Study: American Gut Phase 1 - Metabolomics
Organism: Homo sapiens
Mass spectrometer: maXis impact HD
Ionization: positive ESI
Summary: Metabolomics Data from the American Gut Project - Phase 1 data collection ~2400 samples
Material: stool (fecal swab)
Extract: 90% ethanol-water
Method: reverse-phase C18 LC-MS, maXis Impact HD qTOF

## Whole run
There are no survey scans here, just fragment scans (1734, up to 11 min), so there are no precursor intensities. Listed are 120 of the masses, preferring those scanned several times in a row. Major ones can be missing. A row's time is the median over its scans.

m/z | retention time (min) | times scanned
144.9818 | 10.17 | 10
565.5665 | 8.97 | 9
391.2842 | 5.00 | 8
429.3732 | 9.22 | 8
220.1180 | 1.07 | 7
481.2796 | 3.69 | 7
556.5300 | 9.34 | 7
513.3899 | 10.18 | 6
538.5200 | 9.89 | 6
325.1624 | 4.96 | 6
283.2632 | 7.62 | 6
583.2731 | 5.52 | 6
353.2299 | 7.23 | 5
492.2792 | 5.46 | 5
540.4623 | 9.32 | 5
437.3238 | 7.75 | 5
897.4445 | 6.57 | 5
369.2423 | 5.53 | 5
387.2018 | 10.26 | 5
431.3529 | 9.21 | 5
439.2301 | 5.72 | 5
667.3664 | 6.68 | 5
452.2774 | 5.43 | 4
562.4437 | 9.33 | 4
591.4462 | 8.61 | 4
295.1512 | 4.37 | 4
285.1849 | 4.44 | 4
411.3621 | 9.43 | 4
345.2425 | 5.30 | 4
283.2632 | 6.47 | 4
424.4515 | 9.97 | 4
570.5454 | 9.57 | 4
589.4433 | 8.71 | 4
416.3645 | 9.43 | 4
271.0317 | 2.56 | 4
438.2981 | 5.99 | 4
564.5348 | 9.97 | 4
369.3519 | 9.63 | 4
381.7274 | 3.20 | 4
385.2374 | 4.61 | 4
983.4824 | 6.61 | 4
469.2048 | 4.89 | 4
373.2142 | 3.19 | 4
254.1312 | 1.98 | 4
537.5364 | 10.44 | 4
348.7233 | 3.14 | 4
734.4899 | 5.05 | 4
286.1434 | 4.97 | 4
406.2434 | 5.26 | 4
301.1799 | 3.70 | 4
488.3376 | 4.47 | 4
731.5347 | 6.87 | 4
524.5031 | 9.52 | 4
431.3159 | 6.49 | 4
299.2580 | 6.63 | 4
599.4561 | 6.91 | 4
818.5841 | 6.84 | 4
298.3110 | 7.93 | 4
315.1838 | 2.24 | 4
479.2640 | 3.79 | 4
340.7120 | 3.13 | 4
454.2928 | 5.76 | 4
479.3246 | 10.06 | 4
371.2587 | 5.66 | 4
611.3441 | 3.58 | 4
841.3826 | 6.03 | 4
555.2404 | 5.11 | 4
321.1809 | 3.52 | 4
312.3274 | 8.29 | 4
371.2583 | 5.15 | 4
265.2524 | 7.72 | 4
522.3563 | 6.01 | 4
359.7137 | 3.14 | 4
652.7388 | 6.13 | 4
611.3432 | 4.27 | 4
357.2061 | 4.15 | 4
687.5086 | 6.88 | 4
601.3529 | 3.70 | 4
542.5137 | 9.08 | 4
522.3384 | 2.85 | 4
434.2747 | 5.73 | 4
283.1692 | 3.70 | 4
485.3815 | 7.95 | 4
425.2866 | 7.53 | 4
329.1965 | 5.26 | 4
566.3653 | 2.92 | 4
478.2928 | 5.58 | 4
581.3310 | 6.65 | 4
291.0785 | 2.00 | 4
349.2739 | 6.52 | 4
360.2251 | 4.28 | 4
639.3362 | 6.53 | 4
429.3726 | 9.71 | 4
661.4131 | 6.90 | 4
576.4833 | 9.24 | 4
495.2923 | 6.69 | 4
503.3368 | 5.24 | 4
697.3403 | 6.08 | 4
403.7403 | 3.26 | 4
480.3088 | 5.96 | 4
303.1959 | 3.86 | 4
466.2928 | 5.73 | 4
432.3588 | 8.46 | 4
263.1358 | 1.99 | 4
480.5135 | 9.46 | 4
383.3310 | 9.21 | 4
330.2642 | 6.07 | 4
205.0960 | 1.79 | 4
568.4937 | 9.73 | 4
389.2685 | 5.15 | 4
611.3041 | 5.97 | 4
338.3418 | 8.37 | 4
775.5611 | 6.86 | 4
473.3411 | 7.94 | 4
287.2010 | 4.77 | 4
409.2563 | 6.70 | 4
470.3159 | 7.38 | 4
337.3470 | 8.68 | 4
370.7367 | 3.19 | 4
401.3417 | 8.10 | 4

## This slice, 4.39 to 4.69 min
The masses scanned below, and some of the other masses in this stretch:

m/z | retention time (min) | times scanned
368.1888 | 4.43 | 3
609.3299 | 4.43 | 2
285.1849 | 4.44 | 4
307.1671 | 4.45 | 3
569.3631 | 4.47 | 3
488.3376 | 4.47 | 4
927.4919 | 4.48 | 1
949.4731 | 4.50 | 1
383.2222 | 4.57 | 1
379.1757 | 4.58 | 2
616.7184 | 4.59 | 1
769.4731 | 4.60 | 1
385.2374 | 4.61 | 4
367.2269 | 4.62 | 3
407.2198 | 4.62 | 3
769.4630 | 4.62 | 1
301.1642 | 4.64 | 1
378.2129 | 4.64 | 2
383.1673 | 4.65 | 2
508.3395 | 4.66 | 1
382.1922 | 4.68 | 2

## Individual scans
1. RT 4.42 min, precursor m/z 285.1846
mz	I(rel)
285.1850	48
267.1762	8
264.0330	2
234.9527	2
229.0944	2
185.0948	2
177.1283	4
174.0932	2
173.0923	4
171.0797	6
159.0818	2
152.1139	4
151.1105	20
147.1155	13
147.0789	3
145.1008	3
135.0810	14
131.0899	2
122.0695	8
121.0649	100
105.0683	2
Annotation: Tentatively Androsta-1,4-Dien-3,17-Dione, CC12C=CC(=O)C=C1CCC1C2CCC2(C)C(=O)CCC12 or a related isomer (C19H24O2, [M+H]+). This scan alone may not settle the call. (p = 0.60).
Chance of each structure for C19H24O2 [M+H]+: Androsta-1,4-Dien-3,17-Dione, CC12C=CC(=O)C=C1CCC1C2CCC2(C)C(=O)CCC12, p=0.39 | CC12CCC3C(CCC4=CC(=O)C=CC43C)C1CC(=O)C2, p=0.13 | CC12CCCC1C1CCC3=CC(=O)C=CC3(C)C1C(=O)C2 (in silico), p=0.03 | not listed, p=0.45

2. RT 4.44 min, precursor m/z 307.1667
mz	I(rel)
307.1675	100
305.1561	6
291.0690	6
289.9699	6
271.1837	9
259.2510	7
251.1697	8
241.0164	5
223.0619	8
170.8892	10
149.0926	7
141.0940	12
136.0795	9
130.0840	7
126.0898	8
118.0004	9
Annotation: Comes out with scan 1, and the two masses fit one molecule, C19H24O2, as [M+H]+ there and [M+Na]+ here. The ion is then C19H24NaO2+.

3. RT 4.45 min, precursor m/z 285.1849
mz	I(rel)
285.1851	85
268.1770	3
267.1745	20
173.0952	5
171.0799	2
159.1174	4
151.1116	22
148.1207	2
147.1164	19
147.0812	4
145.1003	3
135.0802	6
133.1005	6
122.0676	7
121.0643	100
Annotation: Assigned product ions: 151.1116 C10H15O+, 121.0643 C8H9O+. [M+H]+ of C19H24O2, probably Androsta-1,4-Dien-3,17-Dione, CC12C=CC(=O)C=C1CCC1C2CCC2(C)C(=O)CCC12. (p = 0.76). Likely class: Steroids and steroid derivatives.
Chance of each structure for C19H24O2 [M+H]+: Androsta-1,4-Dien-3,17-Dione, CC12C=CC(=O)C=C1CCC1C2CCC2(C)C(=O)CCC12, p=0.76 | CC12CCC3C(CCC4=CC(=O)C=CC43C)C1CC(=O)C2, p=0.10 | not listed, p=0.14

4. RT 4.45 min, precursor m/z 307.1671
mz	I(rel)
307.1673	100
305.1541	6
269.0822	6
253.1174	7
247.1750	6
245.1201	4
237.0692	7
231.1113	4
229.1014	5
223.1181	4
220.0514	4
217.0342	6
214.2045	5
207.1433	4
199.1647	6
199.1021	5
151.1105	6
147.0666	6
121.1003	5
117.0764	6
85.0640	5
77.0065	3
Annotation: Comes out with scan 3, and the two masses fit one molecule, C19H24O2, as [M+H]+ there and [M+Na]+ here. The ion is then C19H24NaO2+.

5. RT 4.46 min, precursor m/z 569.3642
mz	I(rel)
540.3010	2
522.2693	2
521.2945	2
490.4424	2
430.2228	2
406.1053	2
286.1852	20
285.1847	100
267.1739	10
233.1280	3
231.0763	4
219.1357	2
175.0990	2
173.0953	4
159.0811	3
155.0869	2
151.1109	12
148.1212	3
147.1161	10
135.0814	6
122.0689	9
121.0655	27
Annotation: Comes out with scan 3, and the two masses fit one molecule, C19H24O2, as [M+H]+ there and [2M+H]+ here. That would make the ion C38H49O4+.

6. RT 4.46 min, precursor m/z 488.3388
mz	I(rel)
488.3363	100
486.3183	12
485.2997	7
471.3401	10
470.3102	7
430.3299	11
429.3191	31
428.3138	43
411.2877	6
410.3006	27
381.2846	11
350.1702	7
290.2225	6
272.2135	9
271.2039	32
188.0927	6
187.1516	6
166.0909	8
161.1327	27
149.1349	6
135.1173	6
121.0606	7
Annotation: The ion is C29H46NO5+. This scan alone may not settle the call. (p = 0.93)

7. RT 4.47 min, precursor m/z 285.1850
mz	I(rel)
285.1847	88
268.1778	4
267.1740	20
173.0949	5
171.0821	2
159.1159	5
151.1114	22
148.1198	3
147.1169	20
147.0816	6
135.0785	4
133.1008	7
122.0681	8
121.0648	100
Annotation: Fragments: 267.1740 C19H23O+, 151.1114 C10H15O+, 121.0648 C8H9O+. [M+H]+ of C19H24O2, probably Androsta-1,4-Dien-3,17-Dione, CC12C=CC(=O)C=C1CCC1C2CCC2(C)C(=O)CCC12. (p = 0.76). Likely class: Steroids and steroid derivatives.
Chance of each structure for C19H24O2 [M+H]+: Androsta-1,4-Dien-3,17-Dione, CC12C=CC(=O)C=C1CCC1C2CCC2(C)C(=O)CCC12, p=0.76 | CC12CCC3C(CCC4=CC(=O)C=CC43C)C1CC(=O)C2, p=0.10 | not listed, p=0.14

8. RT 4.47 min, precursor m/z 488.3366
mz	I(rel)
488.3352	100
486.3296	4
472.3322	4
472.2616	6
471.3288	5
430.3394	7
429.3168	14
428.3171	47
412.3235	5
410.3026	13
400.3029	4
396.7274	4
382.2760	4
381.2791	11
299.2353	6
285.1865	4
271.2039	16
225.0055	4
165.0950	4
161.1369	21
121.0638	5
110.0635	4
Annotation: Assigned ions: 428.3171 C27H42NO3+, 271.2039 C19H27O+. Tentative composition C29H46NO5+. (p = 0.79) Likely class: Steroids and steroid derivatives.

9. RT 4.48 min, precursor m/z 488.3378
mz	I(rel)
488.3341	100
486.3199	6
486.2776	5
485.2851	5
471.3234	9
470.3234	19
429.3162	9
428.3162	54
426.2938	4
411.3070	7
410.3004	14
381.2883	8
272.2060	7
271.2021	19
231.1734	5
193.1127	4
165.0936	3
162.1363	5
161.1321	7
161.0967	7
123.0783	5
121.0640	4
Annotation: Assigned ions: 470.3234 C29H44NO4+, 428.3162 C27H42NO3+, 231.1734 C16H23O+, 161.1321 C12H17+, 161.0967 C11H13O+, 121.0640 C8H9O+. The ion is C29H46NO5+. (p = 0.95)

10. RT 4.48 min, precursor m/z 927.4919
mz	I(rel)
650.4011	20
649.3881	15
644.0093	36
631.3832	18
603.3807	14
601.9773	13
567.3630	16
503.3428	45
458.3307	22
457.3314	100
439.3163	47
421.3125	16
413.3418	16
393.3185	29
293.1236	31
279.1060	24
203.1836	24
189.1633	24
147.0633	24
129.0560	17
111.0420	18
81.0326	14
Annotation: Tentative composition C47H75O18+. This scan alone may not settle the call.

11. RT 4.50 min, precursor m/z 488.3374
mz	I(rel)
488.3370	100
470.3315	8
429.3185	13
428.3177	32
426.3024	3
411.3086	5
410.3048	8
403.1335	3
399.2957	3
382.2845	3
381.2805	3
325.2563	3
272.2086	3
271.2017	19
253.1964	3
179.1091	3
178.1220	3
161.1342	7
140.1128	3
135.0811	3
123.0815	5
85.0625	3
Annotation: The ion is C29H46NO5+. This scan alone may not settle the call.

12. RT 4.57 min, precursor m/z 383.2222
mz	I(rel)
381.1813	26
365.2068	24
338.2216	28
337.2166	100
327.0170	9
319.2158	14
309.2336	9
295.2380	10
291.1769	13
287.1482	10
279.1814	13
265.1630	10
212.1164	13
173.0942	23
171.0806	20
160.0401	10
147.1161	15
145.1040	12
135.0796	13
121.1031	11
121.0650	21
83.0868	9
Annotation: Assigned product ions: 337.2166 C23H29O2+, 171.0806 C12H11O+, 147.1161 C11H15+, 135.0796 C9H11O+, 121.0650 C8H9O+. The ion is C24H31O4+.

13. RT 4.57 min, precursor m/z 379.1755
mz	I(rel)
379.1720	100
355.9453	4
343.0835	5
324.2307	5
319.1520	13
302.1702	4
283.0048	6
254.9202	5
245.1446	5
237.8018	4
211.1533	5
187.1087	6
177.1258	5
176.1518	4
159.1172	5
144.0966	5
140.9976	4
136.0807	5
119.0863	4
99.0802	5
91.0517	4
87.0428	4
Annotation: Fragments: 319.1520 C18H23O5+, 159.1172 C12H15+, 99.0802 C6H11O+. Tentative composition C20H27O7+.

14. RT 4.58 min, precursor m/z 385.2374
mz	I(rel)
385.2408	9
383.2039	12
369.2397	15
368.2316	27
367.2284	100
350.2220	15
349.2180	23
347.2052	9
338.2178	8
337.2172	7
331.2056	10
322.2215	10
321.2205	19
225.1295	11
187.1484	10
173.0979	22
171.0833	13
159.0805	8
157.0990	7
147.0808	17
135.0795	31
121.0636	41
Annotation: Fragments: 331.2056 C24H27O+, 321.2205 C23H29O+, 187.1484 C14H19+, 147.0808 C10H11O+, 135.0795 C9H11O+, 121.0636 C8H9O+. The ion is C24H33O4+.

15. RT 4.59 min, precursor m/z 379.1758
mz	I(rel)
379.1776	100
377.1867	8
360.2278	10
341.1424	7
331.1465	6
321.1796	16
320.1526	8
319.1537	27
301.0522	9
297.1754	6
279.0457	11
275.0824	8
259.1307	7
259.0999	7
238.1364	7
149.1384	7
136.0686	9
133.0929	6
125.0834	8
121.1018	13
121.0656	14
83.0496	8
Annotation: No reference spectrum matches. Formula: undetermined. Losses from the precursor: C2H4O2 to 319.1537. Fragments with one fitting formula: 149.1384 C5H17N4O+, 121.1018 C9H13+, 121.0656 C8H9O+, 83.0496 C5H7O+.

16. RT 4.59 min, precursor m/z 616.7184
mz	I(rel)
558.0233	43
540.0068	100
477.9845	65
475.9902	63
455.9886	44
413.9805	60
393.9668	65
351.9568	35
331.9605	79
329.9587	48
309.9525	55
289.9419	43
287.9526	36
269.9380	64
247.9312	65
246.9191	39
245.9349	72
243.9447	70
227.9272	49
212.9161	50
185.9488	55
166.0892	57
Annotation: Likely inorganic or metal-containing ion. This scan alone may not settle the call. (p = 0.78)

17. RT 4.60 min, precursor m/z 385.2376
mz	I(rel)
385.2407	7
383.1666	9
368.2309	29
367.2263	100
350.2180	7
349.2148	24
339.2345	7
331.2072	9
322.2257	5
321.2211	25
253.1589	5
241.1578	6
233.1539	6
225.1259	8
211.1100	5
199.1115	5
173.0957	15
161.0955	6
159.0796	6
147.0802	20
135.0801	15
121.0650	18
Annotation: Assigned product ions: 367.2263 C24H31O3+, 349.2148 C24H29O2+, 321.2211 C23H29O+, 173.0957 C12H13O+, 147.0802 C10H11O+, 121.0650 C8H9O+. The ion is C24H33O4+. (p = 1.00)

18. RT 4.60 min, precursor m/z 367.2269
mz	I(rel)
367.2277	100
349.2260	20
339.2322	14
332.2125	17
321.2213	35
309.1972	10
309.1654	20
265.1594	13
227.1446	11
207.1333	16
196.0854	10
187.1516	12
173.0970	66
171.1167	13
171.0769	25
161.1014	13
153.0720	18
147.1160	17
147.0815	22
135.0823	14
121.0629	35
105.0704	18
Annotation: Fragments: 339.2322 C23H31O2+, 321.2213 C23H29O+, 265.1594 C19H21O+, 171.1167 C13H15+, 147.1160 C11H15+, 105.0704 C8H9+. Tentative composition C24H31O3+.

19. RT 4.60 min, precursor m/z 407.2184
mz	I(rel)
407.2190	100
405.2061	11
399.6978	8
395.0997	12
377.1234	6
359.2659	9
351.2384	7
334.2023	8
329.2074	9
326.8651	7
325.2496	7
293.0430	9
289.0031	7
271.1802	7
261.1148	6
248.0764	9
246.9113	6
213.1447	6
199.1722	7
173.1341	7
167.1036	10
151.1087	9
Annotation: Tentative composition C24H32NaO4+. This scan alone may not settle the call.

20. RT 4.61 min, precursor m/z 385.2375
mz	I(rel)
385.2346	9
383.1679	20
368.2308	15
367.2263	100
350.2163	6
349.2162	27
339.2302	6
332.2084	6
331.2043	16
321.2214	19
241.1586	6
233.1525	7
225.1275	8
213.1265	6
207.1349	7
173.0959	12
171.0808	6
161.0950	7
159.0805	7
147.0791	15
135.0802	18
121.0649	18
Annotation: The ion is C24H33O4+. (p = 1.00)

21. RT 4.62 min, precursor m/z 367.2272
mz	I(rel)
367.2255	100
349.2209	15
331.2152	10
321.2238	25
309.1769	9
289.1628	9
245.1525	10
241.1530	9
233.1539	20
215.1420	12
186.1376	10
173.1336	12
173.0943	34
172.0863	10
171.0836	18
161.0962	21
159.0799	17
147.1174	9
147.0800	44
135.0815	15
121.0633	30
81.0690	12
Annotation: Fragment formulas: 233.1539 C15H21O2+, 215.1420 C15H19O+, 161.0962 C11H13O+, 159.0799 C11H11O+, 147.0800 C10H11O+, 81.0690 C6H9+. Likely formula C24H30O3 ([M+H]+, ion C24H31O3+).

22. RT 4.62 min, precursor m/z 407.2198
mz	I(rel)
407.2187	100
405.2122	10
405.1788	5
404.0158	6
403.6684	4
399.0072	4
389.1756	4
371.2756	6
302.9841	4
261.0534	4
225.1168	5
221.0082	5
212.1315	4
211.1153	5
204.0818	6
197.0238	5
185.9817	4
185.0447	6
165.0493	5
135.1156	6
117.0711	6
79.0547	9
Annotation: Tentative composition C24H32NaO4+. This scan alone may not settle the call.

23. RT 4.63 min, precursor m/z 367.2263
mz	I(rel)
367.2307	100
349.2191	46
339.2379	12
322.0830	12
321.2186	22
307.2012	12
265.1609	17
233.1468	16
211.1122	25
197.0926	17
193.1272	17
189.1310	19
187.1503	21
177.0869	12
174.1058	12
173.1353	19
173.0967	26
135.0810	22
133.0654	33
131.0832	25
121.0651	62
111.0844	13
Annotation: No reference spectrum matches. Formula: undetermined. Fragments with one fitting formula: 135.0810 C9H11O+, 121.0651 C8H9O+.

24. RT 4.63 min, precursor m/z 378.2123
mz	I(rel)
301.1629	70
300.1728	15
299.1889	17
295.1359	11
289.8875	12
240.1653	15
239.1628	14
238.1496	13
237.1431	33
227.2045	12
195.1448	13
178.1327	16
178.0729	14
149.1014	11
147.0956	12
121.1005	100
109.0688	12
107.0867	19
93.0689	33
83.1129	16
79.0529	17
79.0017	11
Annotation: Fragments: 301.1629 C15H25O6+, 239.1628 C14H23O3+, 121.1005 C9H13+, 93.0689 C7H9+. Likely formula C17H28O8 ([M+NH4]+, ion C17H32NO8+).

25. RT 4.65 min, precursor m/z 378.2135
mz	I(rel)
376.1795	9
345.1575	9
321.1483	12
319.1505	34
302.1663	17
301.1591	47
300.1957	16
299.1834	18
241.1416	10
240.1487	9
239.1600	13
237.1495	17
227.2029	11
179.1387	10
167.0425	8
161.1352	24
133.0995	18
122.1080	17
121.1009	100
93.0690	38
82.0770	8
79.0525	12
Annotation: The ion is C17H32NO8+. This scan alone may not settle the call.

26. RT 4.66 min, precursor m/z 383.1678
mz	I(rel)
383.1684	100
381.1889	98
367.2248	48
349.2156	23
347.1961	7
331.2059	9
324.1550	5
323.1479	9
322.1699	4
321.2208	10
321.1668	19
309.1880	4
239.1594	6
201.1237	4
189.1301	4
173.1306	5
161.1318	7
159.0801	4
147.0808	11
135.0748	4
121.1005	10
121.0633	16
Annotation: Elutes with scan 24, and together they fit one molecule, C17H28O8, as [M+NH4]+ there and [M+Na]+ here. So this ion is probably C17H28NaO8+.

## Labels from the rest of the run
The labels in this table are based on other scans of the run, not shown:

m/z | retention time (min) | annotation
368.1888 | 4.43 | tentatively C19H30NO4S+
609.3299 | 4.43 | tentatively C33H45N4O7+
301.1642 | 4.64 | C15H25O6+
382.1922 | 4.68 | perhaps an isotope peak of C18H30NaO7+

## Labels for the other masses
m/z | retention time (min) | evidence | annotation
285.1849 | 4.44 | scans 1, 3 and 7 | likely Androsta-1,4-Dien-3,17-Dione, C19H24O2 [M+H]+
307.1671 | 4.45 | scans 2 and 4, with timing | probably [M+Na]+ of the molecule that gives 285.1849 (likely Androsta-1,4-Dien-3,17-Dione)
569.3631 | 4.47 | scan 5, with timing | probably [2M+H]+ of the molecule that gives 285.1849 (likely Androsta-1,4-Dien-3,17-Dione)
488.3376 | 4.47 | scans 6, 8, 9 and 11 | probably C29H46NO5+
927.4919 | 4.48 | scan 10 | tentatively C47H75O18+
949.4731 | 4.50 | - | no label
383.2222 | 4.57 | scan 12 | probably C24H31O4+
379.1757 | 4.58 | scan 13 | tentatively C20H27O7+
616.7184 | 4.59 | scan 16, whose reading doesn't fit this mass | no label
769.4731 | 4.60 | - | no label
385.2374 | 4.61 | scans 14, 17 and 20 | probably C24H33O4+
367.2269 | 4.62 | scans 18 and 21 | probably C24H30O3 [M+H]+
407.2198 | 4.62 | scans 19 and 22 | tentatively C24H32NaO4+
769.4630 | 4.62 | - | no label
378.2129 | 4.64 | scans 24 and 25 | probably C17H28O8 [M+NH4]+
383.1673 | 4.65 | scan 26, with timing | probably [M+Na]+ of the molecule that gives 378.2129 (C17H28O8)
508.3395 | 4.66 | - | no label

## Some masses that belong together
- At 4.44 min, 3 masses probably come from one molecule, likely Androsta-1,4-Dien-3,17-Dione (C19H24O2): 285.1849 [M+H]+, 307.1671 [M+Na]+ and 569.3631 [2M+H]+.
- At 4.64 min, 2 masses probably come from one molecule, C17H28O8: 378.2129 [M+NH4]+ and 383.1673 [M+Na]+.